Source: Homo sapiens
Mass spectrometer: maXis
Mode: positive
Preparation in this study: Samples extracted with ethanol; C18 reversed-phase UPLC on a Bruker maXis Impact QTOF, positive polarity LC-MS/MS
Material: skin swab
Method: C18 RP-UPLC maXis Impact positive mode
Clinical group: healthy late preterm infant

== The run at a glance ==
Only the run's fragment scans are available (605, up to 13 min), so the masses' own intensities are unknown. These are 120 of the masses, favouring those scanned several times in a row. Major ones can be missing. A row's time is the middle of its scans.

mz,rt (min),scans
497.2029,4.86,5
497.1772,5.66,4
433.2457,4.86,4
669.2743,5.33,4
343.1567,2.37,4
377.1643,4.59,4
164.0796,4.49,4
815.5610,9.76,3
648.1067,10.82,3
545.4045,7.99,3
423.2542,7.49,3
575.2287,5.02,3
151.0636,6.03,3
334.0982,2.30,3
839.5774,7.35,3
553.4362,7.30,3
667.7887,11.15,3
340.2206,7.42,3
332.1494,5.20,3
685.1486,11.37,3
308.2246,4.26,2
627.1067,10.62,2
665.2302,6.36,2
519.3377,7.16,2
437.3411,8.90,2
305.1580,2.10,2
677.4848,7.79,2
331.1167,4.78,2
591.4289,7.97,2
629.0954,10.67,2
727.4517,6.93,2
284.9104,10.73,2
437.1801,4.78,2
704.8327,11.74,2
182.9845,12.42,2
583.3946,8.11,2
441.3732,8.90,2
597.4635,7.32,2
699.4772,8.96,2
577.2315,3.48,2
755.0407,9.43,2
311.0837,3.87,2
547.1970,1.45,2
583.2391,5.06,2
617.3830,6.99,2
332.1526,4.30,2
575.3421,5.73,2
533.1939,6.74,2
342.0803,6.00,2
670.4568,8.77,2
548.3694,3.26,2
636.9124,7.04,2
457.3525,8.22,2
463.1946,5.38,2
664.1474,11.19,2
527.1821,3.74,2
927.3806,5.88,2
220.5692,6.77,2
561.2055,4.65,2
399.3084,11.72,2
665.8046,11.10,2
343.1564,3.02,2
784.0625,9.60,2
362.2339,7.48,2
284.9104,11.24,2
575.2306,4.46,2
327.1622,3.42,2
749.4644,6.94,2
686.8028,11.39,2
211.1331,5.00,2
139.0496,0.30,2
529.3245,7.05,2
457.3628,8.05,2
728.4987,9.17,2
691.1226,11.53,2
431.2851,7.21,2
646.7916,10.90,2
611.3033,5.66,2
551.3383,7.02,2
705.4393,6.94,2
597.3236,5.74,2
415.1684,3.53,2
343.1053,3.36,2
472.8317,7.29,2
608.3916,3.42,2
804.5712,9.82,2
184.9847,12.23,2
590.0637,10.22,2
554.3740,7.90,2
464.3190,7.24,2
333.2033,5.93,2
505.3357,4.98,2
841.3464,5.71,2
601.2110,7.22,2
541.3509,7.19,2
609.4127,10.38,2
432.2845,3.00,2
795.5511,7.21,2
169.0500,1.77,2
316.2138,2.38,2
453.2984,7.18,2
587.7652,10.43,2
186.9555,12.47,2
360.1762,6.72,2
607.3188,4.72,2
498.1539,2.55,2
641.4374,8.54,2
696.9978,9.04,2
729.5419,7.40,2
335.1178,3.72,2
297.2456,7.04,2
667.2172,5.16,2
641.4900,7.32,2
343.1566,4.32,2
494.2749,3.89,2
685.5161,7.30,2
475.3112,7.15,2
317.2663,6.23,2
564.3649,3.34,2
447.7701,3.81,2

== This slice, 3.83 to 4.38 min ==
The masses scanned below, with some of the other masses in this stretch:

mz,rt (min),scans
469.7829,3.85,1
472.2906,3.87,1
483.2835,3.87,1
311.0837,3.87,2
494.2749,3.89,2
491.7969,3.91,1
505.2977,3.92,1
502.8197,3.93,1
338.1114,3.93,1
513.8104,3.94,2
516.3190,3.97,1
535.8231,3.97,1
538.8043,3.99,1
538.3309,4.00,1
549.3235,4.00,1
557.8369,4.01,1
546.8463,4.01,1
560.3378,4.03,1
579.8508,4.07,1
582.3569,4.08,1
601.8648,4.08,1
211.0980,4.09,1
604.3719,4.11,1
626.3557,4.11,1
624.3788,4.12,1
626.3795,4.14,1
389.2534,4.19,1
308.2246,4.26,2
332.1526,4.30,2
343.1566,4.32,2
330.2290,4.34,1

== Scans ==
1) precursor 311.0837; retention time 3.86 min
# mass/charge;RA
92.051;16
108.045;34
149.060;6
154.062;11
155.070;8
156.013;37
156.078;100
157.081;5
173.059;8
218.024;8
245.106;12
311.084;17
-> [M+H]+ of C12H14N4O4S; a weak lead is Sulfadimethoxine, COc1cc(NS(=O)(=O)c2ccc(N)cc2)nc(OC)n1 or something close to it. A better scan would help confirm this. Confidence 0.67.
Fragment ions:
92.051 = C6H6N+
108.045 = C6H6NO+
149.060 = C9H9O2+
154.062 = C6H8N3O2+
155.070 = C8H11O3+
156.013 = C6H6NO2S+
156.078 = C6H10N3O2+
218.024 = C6H8N3O4S+ (loss of C6H7N)
245.106 = C12H13N4O2+ (loss of H2O2S)
311.084 = C12H15N4O4S+ (precursor)
Possible structures for C12H14N4O4S [M+H]+ (probability):
Sulfadimethoxine, COc1cc(NS(=O)(=O)c2ccc(N)cc2)nc(OC)n1 0.24
Sulfadoxine, COc1ncnc(NS(=O)(=O)c2ccc(N)cc2)c1OC 0.07
sulphamoprine, COc1cc(OC)nc(NS(=O)(=O)c2ccc(N)cc2)n1 0.03
something else 0.66

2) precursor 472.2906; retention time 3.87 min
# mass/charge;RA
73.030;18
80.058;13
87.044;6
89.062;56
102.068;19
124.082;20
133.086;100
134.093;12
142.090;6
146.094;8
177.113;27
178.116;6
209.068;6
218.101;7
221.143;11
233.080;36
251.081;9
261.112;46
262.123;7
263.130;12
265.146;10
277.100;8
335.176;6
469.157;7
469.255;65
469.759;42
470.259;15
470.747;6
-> Tentative composition C24H42NO8+. A better scan would help confirm this.

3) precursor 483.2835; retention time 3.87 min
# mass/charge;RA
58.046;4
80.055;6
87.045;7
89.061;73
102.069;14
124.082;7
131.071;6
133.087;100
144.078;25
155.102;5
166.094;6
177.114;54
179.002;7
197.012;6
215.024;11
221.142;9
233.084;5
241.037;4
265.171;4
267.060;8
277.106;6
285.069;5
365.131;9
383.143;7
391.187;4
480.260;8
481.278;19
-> Small ions: 89.061 C4H9O2+, 87.045 C4H7O2+. No confident formula. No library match.

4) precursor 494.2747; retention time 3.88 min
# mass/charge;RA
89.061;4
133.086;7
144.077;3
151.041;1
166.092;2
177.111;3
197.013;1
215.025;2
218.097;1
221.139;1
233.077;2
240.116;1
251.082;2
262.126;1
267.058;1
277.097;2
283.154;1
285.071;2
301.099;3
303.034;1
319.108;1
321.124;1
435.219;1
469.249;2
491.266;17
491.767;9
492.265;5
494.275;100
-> Tentative composition C24H41NNaO8+. Another ion of the same compound would help confirm this.

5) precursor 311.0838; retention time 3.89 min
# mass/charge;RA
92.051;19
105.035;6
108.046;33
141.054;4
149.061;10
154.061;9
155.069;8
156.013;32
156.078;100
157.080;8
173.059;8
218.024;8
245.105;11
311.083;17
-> [M+H]+ of C12H14N4O4S; a weak lead is Sulfadimethoxine, COc1cc(NS(=O)(=O)c2ccc(N)cc2)nc(OC)n1 or something close to it. A better scan would help confirm this. Confidence 0.60.
Fragment ions:
92.051 = C6H6N+
108.046 = C6H6NO+
141.054 = C7H9O3+
149.061 = C9H9O2+
154.061 = C6H8N3O2+
156.013 = C6H6NO2S+
156.078 = C6H10N3O2+
218.024 = C6H8N3O4S+ (loss of C6H7N)
245.105 = C12H13N4O2+ (loss of H2O2S)
311.083 = C12H15N4O4S+ (precursor)
Possible structures for C12H14N4O4S [M+H]+ (probability):
Sulfadimethoxine, COc1cc(NS(=O)(=O)c2ccc(N)cc2)nc(OC)n1 0.20
Sulfadoxine, COc1ncnc(NS(=O)(=O)c2ccc(N)cc2)c1OC 0.06
something else 0.74

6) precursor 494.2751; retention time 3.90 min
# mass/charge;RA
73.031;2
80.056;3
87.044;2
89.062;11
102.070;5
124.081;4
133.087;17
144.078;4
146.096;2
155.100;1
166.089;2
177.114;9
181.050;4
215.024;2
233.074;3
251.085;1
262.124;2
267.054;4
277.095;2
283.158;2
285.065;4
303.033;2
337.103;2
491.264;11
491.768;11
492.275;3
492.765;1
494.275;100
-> Tentative composition C24H41NNaO8+. Another ion of the same compound would help confirm this.

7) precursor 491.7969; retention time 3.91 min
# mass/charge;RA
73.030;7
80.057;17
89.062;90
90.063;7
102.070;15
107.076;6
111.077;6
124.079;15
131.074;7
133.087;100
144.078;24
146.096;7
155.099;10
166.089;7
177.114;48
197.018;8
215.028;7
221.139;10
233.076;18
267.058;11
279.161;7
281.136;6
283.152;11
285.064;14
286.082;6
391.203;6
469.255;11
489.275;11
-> Small ions: 89.062 C4H9O2+, 73.030 C3H5O2+. No confident formula. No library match.

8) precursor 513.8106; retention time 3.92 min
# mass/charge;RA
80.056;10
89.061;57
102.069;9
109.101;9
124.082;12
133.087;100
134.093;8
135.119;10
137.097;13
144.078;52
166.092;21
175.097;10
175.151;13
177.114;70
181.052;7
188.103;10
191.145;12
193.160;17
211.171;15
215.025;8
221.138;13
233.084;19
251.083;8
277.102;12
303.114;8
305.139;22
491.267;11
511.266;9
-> Small ions: 135.119 C10H15+, 89.061 C4H9O2+. No confident formula. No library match.

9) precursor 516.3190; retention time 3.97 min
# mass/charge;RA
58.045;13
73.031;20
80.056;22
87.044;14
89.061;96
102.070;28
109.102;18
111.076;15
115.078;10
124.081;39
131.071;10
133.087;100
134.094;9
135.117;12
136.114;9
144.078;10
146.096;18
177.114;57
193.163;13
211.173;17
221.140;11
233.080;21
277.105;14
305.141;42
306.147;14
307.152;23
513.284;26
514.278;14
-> Tentative composition C26H46NO9+. A better scan would help confirm this. Confidence 0.72.
Fragment ions:
87.044 = C4H7O2+
89.061 = C4H9O2+
109.102 = C8H13+
131.071 = C6H11O3+
133.087 = C6H13O3+
135.117 = C10H15+
136.114 = C9H14N+
146.096 = C10H12N+
221.140 = C10H21O5+
233.080 = C13H13O4+

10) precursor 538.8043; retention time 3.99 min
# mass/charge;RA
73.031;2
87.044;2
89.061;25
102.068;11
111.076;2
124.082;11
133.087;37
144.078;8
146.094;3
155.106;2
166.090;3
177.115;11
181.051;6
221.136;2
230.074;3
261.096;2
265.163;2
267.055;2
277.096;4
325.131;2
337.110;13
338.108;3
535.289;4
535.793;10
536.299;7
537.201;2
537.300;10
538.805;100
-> Small ions: 89.061 C4H9O2+, 87.044 C4H7O2+. No confident formula. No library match.

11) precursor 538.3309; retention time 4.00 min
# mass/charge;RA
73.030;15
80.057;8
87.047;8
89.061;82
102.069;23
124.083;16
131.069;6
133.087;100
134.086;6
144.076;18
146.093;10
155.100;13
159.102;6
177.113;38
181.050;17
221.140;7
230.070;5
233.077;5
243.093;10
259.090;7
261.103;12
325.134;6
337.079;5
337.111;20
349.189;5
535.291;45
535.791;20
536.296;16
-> Small ions: 89.061 C4H9O2+, 73.030 C3H5O2+. No confident formula. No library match.

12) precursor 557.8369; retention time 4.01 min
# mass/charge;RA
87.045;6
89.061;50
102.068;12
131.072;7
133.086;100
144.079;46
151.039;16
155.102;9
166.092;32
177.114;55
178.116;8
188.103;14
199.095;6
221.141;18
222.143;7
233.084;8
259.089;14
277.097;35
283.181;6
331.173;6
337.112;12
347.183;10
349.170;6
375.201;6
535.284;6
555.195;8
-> Small ions: 89.061 C4H9O2+, 87.045 C4H7O2+. No confident formula. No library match.

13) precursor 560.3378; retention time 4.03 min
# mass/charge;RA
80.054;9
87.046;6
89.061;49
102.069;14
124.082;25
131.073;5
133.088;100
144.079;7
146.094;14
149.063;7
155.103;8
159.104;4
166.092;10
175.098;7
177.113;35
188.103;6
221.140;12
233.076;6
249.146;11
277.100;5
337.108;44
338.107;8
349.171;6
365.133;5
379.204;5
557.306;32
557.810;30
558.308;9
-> Small ions: 89.061 C4H9O2+, 87.046 C4H7O2+. No confident formula. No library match.

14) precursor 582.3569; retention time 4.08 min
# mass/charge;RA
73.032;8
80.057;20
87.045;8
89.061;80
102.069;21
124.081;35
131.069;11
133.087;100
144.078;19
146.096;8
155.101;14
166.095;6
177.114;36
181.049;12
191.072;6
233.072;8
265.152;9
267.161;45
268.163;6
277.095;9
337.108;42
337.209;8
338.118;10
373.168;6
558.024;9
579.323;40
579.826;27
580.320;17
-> Tentative composition C38H48NO4+. Another ion of the same compound would help confirm this. Confidence 0.67.
Fragment ions:
87.045 = C4H7O2+
131.069 = C6H11O3+
146.096 = C10H12N+
181.049 = C9H9O4+
191.072 = C11H11O3+
267.161 = C15H23O4+
338.118 = C23H16NO2+

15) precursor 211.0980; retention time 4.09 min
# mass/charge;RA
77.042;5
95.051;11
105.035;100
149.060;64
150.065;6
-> [M+H]+ of C11H14O4, probably 2-(2-Hydroxyethoxy)ethyl benzoate, O=C(OCCOCCO)c1ccccc1. Confidence 0.75. Likely class: Benzene and substituted derivatives.
Fragment ions:
105.035 = C7H5O+ benzoyl
149.060 = C9H9O2+ (piece *CCOC(=O)c1ccccc1)
Possible structures for C11H14O4 [M+H]+ (probability):
2-(2-Hydroxyethoxy)ethyl benzoate, O=C(OCCOCCO)c1ccccc1 0.75
something else 0.25

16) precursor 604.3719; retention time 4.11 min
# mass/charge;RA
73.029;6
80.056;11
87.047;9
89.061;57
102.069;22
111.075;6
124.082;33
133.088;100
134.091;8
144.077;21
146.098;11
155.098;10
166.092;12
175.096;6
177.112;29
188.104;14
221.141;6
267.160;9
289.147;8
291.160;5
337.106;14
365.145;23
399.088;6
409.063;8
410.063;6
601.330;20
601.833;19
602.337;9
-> Small ions: 89.061 C4H9O2+, 73.029 C3H5O2+. No confident formula. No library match.

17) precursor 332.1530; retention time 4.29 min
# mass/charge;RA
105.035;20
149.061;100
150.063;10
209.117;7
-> [M+NH4]+ of C18H18O5, probably Diethylene glycol dibenzoate, O=C(OCCOCCOC(=O)c1ccccc1)c1ccccc1. Confidence 0.82. Likely class: Benzene and substituted derivatives. A better scan would help confirm this.
Fragment ions:
105.035 = C7H5O+ benzoyl
149.061 = C9H9O2+ (piece *CCOC(=O)c1ccccc1)
209.117 = C12H17O3+
Possible structures for C18H18O5 [M+NH4]+ (probability):
Diethylene glycol dibenzoate, O=C(OCCOCCOC(=O)c1ccccc1)c1ccccc1 0.82
something else 0.18

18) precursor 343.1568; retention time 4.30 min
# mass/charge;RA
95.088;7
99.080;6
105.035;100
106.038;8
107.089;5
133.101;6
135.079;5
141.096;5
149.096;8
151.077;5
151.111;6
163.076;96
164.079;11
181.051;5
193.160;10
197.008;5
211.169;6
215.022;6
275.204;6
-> Tentatively Di(propylene glycol) dibenzoate, CC(COCC(C)OC(=O)c1ccccc1)OC(=O)c1ccccc1 (C20H22O5, [M+H]+). Confidence 0.58. Likely class: Benzene and substituted derivatives.
Fragment ions:
99.080 = C6H11O+
105.035 = C7H5O+
133.101 = C10H13+
135.079 = C9H11O+
149.096 = C10H13O+
151.077 = C9H11O2+
151.111 = C10H15O+
163.076 = C10H11O2+
181.051 = C9H9O4+
Possible structures for C20H22O5 [M+H]+ (probability):
Di(propylene glycol) dibenzoate, CC(COCC(C)OC(=O)c1ccccc1)OC(=O)c1ccccc1 0.58
2-(2-benzoyloxypropoxy)propyl benzoate, CC(COC(=O)c1ccccc1)OCC(C)OC(=O)c1ccccc1 0.11
3-(3-benzoyloxypropoxy)propyl benzoate, O=C(OCCCOCCCOC(=O)c1ccccc1)c1ccccc1 0.10
2-(1-benzoyloxypropan-2-yloxy)propyl benzoate, CC(COC(=O)c1ccccc1)OC(C)COC(=O)c1ccccc1 0.09
something else 0.12

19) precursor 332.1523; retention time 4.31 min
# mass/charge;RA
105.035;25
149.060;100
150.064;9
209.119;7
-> [M+NH4]+ of C18H18O5, probably Diethylene glycol dibenzoate, O=C(OCCOCCOC(=O)c1ccccc1)c1ccccc1. A better scan would help confirm this. Confidence 0.84.
Fragment ions:
105.035 = C7H5O+ benzoyl
149.060 = C9H9O2+ (piece *CCOC(=O)c1ccccc1)
209.119 = C12H17O3+
Possible structures for C18H18O5 [M+NH4]+ (probability):
Diethylene glycol dibenzoate, O=C(OCCOCCOC(=O)c1ccccc1)c1ccccc1 0.84
something else 0.16

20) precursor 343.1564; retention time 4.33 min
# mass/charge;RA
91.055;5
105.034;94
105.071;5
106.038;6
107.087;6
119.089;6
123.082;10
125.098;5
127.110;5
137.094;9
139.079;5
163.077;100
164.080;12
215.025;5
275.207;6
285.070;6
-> Tentatively Di(propylene glycol) dibenzoate, CC(COCC(C)OC(=O)c1ccccc1)OC(=O)c1ccccc1 (C20H22O5, [M+H]+). Confidence 0.59. Likely class: Benzene and substituted derivatives.
Fragment ions:
91.055 = C7H7+
105.034 = C7H5O+
105.071 = C8H9+
107.087 = C8H11+
123.082 = C8H11O+
125.098 = C8H13O+
127.110 = C8H15O+
137.094 = C9H13O+
163.077 = C10H11O2+
Possible structures for C20H22O5 [M+H]+ (probability):
Di(propylene glycol) dibenzoate, CC(COCC(C)OC(=O)c1ccccc1)OC(=O)c1ccccc1 0.59
2-(2-benzoyloxypropoxy)propyl benzoate, CC(COC(=O)c1ccccc1)OCC(C)OC(=O)c1ccccc1 0.11
3-(3-benzoyloxypropoxy)propyl benzoate, O=C(OCCCOCCCOC(=O)c1ccccc1)c1ccccc1 0.10
2-(1-benzoyloxypropan-2-yloxy)propyl benzoate, CC(COC(=O)c1ccccc1)OC(C)COC(=O)c1ccccc1 0.09
something else 0.11

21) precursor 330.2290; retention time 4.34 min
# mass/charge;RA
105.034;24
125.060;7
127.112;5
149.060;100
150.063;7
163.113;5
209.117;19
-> Ion C17H32NO5+, likely [M+NH4]+ of C17H28O5; structure open. A better scan would help confirm this. Confidence 0.76.
Fragment ions:
105.034 = C7H5O+
125.060 = C7H9O2+
127.112 = C8H15O+
149.060 = C9H9O2+
163.113 = C11H15O+

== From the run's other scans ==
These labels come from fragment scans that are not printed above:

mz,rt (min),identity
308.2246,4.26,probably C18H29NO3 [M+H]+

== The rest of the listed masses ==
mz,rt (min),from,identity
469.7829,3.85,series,"likely an ethoxylated polymer, one of a series with steps of C2H4O"
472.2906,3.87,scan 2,tentatively C24H42NO8+
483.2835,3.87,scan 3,no label
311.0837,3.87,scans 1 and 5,"tentatively Sulfadimethoxine or an isomer, C12H14N4O4S [M+H]+, often an added standard"
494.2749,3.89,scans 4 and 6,tentatively C24H41NNaO8+
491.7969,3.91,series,"likely an ethoxylated polymer, one of a series with steps of C2H4O"
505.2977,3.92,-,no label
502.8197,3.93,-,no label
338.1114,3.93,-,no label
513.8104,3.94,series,"likely an ethoxylated polymer, one of a series with steps of C2H4O"
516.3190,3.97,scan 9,tentatively C26H46NO9+
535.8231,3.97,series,"likely an ethoxylated polymer, one of a series with steps of C2H4O"
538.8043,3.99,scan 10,no label
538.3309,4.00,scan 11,no label
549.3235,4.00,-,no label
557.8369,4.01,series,"likely an ethoxylated polymer, one of a series with steps of C2H4O"
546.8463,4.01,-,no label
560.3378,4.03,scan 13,no label
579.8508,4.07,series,"likely an ethoxylated polymer, one of a series with steps of C2H4O"
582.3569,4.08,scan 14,tentatively C38H48NO4+
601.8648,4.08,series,"likely an ethoxylated polymer, one of a series with steps of C2H4O"
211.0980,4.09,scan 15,"likely 2-(2-Hydroxyethoxy)ethyl benzoate, C11H14O4 [M+H]+, usually a lab contaminant"
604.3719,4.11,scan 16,no label
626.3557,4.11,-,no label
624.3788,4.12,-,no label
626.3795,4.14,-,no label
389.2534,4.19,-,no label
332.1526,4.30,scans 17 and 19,"likely Diethylene glycol dibenzoate, C18H18O5 [M+NH4]+, usually a lab contaminant"
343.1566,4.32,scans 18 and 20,"tentatively Di(propylene glycol) dibenzoate, C20H22O5 [M+H]+, usually a lab contaminant"
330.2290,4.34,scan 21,probably C17H28O5 [M+NH4]+